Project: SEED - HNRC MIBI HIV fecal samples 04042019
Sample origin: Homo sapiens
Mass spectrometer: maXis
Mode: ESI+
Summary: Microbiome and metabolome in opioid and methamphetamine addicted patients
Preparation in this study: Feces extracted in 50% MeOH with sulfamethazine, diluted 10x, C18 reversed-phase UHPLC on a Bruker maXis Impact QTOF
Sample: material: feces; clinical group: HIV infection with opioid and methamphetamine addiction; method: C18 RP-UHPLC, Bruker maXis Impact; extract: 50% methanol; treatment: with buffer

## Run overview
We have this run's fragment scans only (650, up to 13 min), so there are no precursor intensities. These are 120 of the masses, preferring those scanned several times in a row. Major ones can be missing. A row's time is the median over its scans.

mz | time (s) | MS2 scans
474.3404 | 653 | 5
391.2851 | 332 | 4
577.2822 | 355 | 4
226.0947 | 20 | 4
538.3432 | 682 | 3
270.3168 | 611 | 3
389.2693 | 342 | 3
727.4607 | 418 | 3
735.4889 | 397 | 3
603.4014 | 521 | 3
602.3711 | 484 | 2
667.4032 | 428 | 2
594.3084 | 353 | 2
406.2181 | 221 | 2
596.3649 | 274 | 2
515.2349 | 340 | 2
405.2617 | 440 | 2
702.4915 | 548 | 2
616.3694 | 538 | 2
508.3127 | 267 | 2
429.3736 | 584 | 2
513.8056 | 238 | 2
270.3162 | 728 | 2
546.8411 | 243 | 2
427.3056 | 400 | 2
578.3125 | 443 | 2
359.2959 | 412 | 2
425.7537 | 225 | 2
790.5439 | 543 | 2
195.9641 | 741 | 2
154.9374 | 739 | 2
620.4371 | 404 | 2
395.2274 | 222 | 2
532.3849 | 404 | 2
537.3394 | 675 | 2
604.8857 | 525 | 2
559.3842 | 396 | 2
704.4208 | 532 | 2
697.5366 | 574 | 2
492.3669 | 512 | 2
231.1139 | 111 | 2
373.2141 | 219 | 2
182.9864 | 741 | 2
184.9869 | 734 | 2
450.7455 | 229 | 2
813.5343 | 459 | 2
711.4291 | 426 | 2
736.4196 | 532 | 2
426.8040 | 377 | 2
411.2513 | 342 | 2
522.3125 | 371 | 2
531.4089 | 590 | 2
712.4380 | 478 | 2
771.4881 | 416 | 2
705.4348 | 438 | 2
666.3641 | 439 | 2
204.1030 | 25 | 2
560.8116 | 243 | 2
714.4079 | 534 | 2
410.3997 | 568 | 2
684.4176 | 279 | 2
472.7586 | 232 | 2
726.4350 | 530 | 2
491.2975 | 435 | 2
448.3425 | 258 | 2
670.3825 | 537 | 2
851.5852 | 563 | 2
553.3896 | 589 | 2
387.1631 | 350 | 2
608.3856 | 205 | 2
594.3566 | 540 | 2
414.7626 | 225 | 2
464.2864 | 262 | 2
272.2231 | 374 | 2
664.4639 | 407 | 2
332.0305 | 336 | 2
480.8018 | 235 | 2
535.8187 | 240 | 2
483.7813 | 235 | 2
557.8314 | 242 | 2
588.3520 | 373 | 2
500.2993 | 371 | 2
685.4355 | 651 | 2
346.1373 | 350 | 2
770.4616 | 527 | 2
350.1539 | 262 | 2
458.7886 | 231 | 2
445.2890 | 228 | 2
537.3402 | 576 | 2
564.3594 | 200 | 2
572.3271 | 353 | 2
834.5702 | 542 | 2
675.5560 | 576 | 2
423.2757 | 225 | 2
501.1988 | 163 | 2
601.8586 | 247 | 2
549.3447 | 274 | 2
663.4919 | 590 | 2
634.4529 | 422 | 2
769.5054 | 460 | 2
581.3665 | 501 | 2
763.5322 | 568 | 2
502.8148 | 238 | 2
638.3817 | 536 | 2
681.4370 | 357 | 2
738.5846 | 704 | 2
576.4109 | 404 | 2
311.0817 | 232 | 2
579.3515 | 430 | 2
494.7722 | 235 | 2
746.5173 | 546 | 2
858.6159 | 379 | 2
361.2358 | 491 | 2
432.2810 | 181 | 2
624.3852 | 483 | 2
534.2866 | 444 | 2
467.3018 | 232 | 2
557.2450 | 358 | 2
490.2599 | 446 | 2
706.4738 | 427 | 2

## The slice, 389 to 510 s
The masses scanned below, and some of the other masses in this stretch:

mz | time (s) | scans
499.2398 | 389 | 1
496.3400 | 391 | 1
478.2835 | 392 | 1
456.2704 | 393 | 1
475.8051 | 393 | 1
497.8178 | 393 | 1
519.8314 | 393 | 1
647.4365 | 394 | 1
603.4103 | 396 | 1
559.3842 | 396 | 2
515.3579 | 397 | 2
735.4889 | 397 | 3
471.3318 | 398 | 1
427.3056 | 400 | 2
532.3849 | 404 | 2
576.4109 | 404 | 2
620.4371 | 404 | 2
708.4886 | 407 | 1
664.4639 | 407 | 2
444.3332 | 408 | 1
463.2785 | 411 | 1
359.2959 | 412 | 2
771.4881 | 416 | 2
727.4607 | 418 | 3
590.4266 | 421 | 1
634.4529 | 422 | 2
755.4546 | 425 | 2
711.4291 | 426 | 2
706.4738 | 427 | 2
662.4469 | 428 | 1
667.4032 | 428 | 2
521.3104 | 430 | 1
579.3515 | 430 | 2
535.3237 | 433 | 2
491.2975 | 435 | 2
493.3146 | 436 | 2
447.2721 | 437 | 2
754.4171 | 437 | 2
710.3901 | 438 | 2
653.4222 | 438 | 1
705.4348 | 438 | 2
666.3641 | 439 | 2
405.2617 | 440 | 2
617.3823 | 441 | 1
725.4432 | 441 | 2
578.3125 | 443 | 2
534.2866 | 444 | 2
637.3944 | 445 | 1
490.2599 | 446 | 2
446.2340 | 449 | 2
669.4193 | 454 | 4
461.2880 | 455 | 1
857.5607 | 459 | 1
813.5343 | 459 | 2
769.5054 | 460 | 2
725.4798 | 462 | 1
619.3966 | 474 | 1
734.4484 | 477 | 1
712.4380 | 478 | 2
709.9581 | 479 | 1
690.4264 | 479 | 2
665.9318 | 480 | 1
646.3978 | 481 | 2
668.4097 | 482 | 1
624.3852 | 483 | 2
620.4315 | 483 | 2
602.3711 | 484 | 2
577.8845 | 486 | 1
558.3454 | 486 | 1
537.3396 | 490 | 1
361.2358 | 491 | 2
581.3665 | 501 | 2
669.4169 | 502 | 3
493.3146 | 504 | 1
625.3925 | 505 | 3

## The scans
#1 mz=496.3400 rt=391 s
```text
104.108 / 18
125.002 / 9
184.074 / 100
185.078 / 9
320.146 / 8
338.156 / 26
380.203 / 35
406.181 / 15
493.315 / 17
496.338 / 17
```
lysophosphatidylcholine; LPC 16:0; C24H50NO7P; [M+H]+.

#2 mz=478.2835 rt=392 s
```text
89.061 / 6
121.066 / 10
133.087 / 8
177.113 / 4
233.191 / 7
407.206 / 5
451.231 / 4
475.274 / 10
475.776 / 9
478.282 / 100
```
Low-mass fragments fit 89.061 C4H9O2+. Possible markers: 89.061 (polyethylene glycol unit).

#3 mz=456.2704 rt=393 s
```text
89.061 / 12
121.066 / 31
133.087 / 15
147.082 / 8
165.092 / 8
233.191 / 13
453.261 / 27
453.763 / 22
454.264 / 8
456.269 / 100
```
Low-mass fragments fit 89.061 C4H9O2+. Possible markers: 89.061 (polyethylene glycol unit).

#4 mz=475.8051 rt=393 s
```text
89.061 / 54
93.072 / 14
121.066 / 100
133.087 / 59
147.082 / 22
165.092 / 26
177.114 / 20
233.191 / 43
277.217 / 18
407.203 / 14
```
Low-mass fragments fit 93.072 C7H9+, 89.061 C4H9O2+. Possible markers: 89.061 (polyethylene glycol unit).

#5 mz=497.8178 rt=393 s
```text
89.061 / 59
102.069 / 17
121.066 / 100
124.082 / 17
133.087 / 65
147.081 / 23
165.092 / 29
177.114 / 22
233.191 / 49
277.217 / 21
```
Low-mass fragments fit 89.061 C4H9O2+. Possible markers: 89.061 (polyethylene glycol unit).

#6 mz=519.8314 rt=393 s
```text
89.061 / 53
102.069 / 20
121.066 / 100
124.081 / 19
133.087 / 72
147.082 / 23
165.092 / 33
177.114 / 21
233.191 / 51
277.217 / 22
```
Low-mass fragments fit 89.061 C4H9O2+. Possible markers: 89.061 (polyethylene glycol unit).

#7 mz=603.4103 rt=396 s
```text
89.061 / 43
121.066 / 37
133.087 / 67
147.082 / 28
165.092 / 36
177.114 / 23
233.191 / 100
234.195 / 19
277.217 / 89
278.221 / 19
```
Assigned product ions: 277.217 C18H29O2+, 233.191 C16H25O+, 89.061 C4H9O2+. Tentatively Igepal CA, CC(C)(C)CC(C)(C)c1ccc(OCCOCCOCCOCCOCCOCCOCCOCCOCCO)cc1 (C32H58O10, [M+H]+). Confidence 0.55.
Candidates for C32H58O10 [M+H]+, with the chance of each:
- Igepal CA, CC(C)(C)CC(C)(C)c1ccc(OCCOCCOCCOCCOCCOCCOCCOCCOCCO)cc1: 0.55
- none of these: 0.45

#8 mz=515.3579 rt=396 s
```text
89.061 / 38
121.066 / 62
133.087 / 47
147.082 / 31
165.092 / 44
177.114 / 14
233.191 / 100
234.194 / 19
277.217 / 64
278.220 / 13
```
Assigned product ions: 277.217 C18H29O2+, 233.191 C16H25O+, 121.066 C8H9O+. Tentatively CC(C)(C)CC(C)(C)c1ccc(OCCOCCOCCOCCOCCOCCOCCO)cc1 (C28H50O8, [M+H]+). Confidence 0.65.
Candidates for C28H50O8 [M+H]+, with the chance of each:
- CC(C)(C)CC(C)(C)c1ccc(OCCOCCOCCOCCOCCOCCOCCO)cc1: 0.65
- CCCCCCCCc1ccc(OCCOCCOCCOCCOCCOCCOCCO)cc1: 0.03
- none of these: 0.32

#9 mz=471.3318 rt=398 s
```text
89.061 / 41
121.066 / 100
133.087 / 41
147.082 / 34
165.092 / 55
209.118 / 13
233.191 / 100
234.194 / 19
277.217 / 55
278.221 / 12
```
Tentatively CC(C)(C)CC(C)(C)c1ccc(OCCOCCOCCOCCOCCOCCO)cc1 (C26H46O7, [M+H]+). Confidence 0.64. Likely class: Benzene and substituted derivatives.
Candidates for C26H46O7 [M+H]+, with the chance of each:
- CC(C)(C)CC(C)(C)c1ccc(OCCOCCOCCOCCOCCOCCO)cc1: 0.64
- none of these: 0.36

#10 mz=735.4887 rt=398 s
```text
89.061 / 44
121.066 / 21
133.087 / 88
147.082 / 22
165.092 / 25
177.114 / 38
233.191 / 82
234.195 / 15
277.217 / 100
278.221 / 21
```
Tentatively CCCCCCCCc1ccc(OCCOCCOCCOCCOCCOCCOCCOCCOCCOCCOCCOCCO)cc1 or a related isomer (C38H70O13, [M+H]+). Confidence 0.51.

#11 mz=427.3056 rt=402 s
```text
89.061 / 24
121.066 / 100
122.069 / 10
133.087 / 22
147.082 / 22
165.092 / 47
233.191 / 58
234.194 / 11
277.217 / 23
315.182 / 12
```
Likely CC(C)(C)CC(C)(C)c1ccc(OCCOCCOCCOCCOCCO)cc1 (C24H42O6, [M+H]+). Confidence 0.72.
Candidates for C24H42O6 [M+H]+, with the chance of each:
- CC(C)(C)CC(C)(C)c1ccc(OCCOCCOCCOCCOCCO)cc1: 0.72
- CCCCCC(C)(C)c1ccc(OCCOCCOCCOCCOCCO)cc1: 0.03
- none of these: 0.25

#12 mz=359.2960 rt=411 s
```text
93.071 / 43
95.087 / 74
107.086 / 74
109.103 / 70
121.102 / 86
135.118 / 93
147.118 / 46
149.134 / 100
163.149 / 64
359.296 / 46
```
The ion is C24H39O2+. Confidence 1.00.

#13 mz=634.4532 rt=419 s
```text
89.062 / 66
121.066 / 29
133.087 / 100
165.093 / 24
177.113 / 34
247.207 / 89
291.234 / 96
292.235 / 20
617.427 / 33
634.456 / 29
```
The precursor loses H3N (ammonia) to 617.427. C33H60O10, [M+NH4]+: Nonoxynol-9 or an isomer (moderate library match). C(CCCC)CCCCc1ccc(OCCOCCOCCOCCOCCOCCOCCOCCOCCO)cc1

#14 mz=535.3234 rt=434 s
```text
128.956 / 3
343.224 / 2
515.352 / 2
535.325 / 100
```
Tentative composition C28H48NaO8+. This scan alone may not settle the call.

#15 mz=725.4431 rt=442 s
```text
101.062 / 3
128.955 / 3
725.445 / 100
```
Likely formula C37H66O12 ([M+Na]+, ion C37H66NaO12+). Another ion of the same compound would help confirm this. Confidence 0.92.

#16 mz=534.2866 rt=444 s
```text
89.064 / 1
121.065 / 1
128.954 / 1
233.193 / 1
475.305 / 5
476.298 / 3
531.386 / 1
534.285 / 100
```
Tentative composition C27H45NNaO6S+. This scan alone may not settle the call. Confidence 0.75.

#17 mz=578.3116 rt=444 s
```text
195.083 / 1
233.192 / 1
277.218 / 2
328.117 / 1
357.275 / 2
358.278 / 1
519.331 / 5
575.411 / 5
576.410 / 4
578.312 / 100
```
Tentative composition C29H49NNaO7S+. Another ion of the same compound would help confirm this. Confidence 0.74.

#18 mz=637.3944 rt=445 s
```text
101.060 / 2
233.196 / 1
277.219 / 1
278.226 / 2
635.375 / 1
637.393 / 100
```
Likely formula C33H58O10 ([M+Na]+, ion C33H58NaO10+). Another ion of the same compound would help confirm this. Confidence 0.90.

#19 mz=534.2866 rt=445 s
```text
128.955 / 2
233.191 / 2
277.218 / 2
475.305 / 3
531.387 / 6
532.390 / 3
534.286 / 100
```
Tentative composition C27H45NNaO6S+. This scan alone may not settle the call.

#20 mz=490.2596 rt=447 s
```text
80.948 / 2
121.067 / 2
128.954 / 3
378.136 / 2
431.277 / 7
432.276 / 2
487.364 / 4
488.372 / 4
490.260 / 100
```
Tentative composition C25H41NNaO5S+. Another ion of the same compound would help confirm this. Confidence 0.62.

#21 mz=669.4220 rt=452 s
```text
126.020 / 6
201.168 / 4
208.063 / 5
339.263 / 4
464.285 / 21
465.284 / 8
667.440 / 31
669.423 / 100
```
Tentative composition C34H62NaO11+. Another ion of the same compound would help confirm this.

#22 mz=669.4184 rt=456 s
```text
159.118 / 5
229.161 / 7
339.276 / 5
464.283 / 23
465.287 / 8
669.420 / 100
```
Tentative composition C34H62NaO11+. Another ion of the same compound would help confirm this.

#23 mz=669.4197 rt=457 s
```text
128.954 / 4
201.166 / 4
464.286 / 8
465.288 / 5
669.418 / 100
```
The ion is C34H62NaO11+. Another ion of the same compound would help confirm this.

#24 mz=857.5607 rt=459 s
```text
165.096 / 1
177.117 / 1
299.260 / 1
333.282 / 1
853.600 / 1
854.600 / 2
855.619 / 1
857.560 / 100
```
Tentative composition C44H82NaO14+. Another ion of the same compound would help confirm this.

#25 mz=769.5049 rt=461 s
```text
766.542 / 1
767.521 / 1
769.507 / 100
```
Tentative composition C40H74NaO12+. Another ion of the same compound would help confirm this.

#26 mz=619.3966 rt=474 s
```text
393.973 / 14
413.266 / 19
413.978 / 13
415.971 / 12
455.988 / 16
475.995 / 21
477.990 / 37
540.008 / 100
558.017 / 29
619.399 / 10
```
Tentative composition C37H56NaO6+. This scan alone may not settle the call. Much of the strong signal is not assigned to this ion.

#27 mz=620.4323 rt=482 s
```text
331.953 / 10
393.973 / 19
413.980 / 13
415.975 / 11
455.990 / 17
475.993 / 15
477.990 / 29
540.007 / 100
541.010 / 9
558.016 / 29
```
Tentative composition C39H58NO5+. Another ion of the same compound would help confirm this. Much of the strong signal is not assigned to this ion.

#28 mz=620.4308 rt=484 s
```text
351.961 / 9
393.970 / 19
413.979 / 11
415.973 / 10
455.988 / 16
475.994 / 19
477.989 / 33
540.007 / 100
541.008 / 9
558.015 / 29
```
Tentative composition C39H58NO5+. Another ion of the same compound would help confirm this. Much of the strong signal is not assigned to this ion.

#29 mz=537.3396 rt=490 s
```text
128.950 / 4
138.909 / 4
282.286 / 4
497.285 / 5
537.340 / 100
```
Reads as siloxane background ion. This scan alone may not settle the call. Confidence 0.93.

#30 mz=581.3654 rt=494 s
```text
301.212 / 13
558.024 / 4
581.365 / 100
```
Tentative composition C30H54NaO9+. Another ion of the same compound would help confirm this.

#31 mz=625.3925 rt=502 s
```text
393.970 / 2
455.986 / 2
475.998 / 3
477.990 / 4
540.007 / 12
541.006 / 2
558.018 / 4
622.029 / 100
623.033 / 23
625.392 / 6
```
The ion is C32H58NaO10+. Another ion of the same compound would help confirm this. Much of the strong signal is not assigned to this ion.

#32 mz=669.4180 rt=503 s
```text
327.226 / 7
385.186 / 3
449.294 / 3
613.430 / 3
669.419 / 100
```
Likely formula C34H62O11 ([M+Na]+, ion C34H62NaO11+). Another ion of the same compound would help confirm this. Confidence 0.83.

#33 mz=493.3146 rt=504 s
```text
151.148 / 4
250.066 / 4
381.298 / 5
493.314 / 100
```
Tentatively CC(C)(C)CC(C)(C)c1ccc(OCCOCCOCCOCCOCCOCCO)cc1 (C26H46O7, [M+Na]+). Confidence 0.61. Likely class: Benzene and substituted derivatives. Another ion of the same compound would help confirm this.

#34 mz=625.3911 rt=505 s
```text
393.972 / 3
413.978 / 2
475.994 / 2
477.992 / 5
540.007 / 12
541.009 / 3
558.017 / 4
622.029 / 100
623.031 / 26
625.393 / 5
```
Tentative composition C32H58NaO10+. Another ion of the same compound would help confirm this. Much of the strong signal is not assigned to this ion.

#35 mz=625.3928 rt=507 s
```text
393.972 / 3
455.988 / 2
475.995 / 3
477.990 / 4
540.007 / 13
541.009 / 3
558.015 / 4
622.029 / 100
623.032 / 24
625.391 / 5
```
Tentative composition C32H58NaO10+. Another ion of the same compound would help confirm this. Much of the strong signal is not assigned to this ion.

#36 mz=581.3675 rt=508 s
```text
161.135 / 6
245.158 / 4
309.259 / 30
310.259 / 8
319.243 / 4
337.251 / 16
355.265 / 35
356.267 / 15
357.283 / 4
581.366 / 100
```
Likely formula C30H54O9 ([M+Na]+, ion C30H54NaO9+). Another ion of the same compound would help confirm this. Confidence 0.75.

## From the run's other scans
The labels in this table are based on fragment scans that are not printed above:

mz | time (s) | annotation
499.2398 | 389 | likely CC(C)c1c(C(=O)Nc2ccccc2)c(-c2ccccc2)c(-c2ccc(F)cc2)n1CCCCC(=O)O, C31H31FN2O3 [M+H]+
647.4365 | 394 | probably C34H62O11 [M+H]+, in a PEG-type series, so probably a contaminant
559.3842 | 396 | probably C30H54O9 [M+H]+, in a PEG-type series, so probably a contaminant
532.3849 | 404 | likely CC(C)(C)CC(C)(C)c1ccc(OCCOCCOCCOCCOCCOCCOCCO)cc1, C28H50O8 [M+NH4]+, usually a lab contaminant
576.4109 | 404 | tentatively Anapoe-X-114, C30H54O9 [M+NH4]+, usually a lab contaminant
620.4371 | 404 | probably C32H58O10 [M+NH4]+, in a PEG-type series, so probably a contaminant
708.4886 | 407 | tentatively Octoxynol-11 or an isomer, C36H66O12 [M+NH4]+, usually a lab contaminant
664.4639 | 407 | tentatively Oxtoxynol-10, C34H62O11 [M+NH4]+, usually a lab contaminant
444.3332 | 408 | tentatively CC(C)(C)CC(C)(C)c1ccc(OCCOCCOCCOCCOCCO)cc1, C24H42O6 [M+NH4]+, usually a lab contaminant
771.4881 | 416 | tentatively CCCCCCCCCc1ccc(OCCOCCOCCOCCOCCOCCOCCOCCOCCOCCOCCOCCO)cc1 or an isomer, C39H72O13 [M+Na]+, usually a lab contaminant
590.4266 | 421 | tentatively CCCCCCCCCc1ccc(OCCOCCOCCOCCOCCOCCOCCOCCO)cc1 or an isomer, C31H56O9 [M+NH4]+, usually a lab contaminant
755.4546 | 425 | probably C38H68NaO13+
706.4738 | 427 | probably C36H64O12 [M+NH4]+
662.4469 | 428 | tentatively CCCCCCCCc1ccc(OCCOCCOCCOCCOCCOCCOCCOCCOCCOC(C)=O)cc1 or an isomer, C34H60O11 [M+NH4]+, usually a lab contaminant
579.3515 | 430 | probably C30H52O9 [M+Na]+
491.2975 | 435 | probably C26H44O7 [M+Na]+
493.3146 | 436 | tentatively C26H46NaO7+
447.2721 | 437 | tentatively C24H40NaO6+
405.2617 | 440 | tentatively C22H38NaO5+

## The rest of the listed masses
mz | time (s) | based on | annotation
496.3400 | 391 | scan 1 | LPC 16:0, C24H50NO7P [M+H]+
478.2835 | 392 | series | likely a PEG-type polymer or detergent, one of a series with steps of C2H4O
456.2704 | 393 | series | likely a PEG-type polymer or detergent, one of a series with steps of C2H4O
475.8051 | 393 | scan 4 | not assigned
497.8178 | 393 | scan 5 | not assigned
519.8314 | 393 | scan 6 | not assigned
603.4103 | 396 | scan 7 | tentatively Igepal CA, C32H58O10 [M+H]+, usually a lab contaminant
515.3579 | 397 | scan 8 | tentatively CC(C)(C)CC(C)(C)c1ccc(OCCOCCOCCOCCOCCOCCOCCO)cc1, C28H50O8 [M+H]+, usually a lab contaminant
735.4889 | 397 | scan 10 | tentatively CCCCCCCCc1ccc(OCCOCCOCCOCCOCCOCCOCCOCCOCCOCCOCCOCCO)cc1 or an isomer, C38H70O13 [M+H]+, usually a lab contaminant
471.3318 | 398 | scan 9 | tentatively CC(C)(C)CC(C)(C)c1ccc(OCCOCCOCCOCCOCCOCCO)cc1, C26H46O7 [M+H]+, usually a lab contaminant
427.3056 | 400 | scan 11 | likely CC(C)(C)CC(C)(C)c1ccc(OCCOCCOCCOCCOCCO)cc1, C24H42O6 [M+H]+, usually a lab contaminant
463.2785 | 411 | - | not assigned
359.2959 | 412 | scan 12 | C24H39O2+
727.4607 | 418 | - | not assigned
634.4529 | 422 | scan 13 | tentatively Nonoxynol-9 or an isomer, C33H60O10 [M+NH4]+, usually a lab contaminant
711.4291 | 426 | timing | probably [M+Na]+ of the molecule that gives 706.4738 (C36H64O12)
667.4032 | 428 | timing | probably [M+Na]+ of the molecule that gives 662.4469 (C34H60O11), usually a lab contaminant
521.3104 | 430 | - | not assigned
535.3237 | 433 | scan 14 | tentatively C28H48NaO8+
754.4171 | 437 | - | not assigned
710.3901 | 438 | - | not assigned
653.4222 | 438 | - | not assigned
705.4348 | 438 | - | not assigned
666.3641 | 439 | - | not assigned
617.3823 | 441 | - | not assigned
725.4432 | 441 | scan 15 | probably C37H66O12 [M+Na]+
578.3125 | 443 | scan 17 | tentatively C29H49NNaO7S+
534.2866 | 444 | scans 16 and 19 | tentatively C27H45NNaO6S+
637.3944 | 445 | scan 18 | probably C33H58O10 [M+Na]+
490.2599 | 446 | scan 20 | tentatively C25H41NNaO5S+
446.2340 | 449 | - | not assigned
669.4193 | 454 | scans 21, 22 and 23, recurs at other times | tentatively C34H62NaO11+ (perhaps background, or a peak's tail)
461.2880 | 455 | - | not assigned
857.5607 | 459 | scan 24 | tentatively C44H82NaO14+
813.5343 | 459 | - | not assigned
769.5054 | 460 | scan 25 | tentatively C40H74NaO12+
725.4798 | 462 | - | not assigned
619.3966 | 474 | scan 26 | tentatively C37H56NaO6+ (the spectrum may be mixed)
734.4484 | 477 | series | likely a PEG-type polymer or detergent, one of a series with steps of C2H4O
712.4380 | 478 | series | likely a PEG-type polymer or detergent, one of a series with steps of C2H4O
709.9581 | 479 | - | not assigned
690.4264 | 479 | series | likely a PEG-type polymer or detergent, one of a series with steps of C2H4O
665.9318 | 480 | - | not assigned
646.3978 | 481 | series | likely a PEG-type polymer or detergent, one of a series with steps of C2H4O
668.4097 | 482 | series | likely a PEG-type polymer or detergent, one of a series with steps of C2H4O
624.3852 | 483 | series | likely a PEG-type polymer or detergent, one of a series with steps of C2H4O
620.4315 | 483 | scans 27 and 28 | tentatively C39H58NO5+ (the spectrum may be mixed)
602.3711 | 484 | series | likely a PEG-type polymer or detergent, one of a series with steps of C2H4O
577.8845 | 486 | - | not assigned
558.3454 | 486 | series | likely a PEG-type polymer or detergent, one of a series with steps of C2H4O
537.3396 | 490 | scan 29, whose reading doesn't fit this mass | not assigned
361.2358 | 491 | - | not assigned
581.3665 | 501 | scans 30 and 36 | probably C30H54O9 [M+Na]+
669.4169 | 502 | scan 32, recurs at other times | probably C34H62O11 [M+Na]+ (perhaps background, or a peak's tail)
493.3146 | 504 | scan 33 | tentatively CC(C)(C)CC(C)(C)c1ccc(OCCOCCOCCOCCOCCOCCO)cc1, C26H46O7 [M+Na]+, usually a lab contaminant
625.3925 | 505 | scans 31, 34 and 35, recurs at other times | probably C32H58NaO10+ (the spectrum may be mixed) (perhaps background, or a peak's tail)

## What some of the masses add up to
- At 427 s, 2 masses probably come from one molecule, C36H64O12: 706.4738 [M+NH4]+ and 711.4291 [M+Na]+.
- At 428 s, 2 masses probably come from one molecule, tentatively CCCCCCCCc1ccc(OCCOCCOCCOCCOCCOCCOCCOCCOCCOC(C)=O)cc1 or an isomer (C34H60O11), usually a lab contaminant: 662.4469 [M+NH4]+ and 667.4032 [M+Na]+.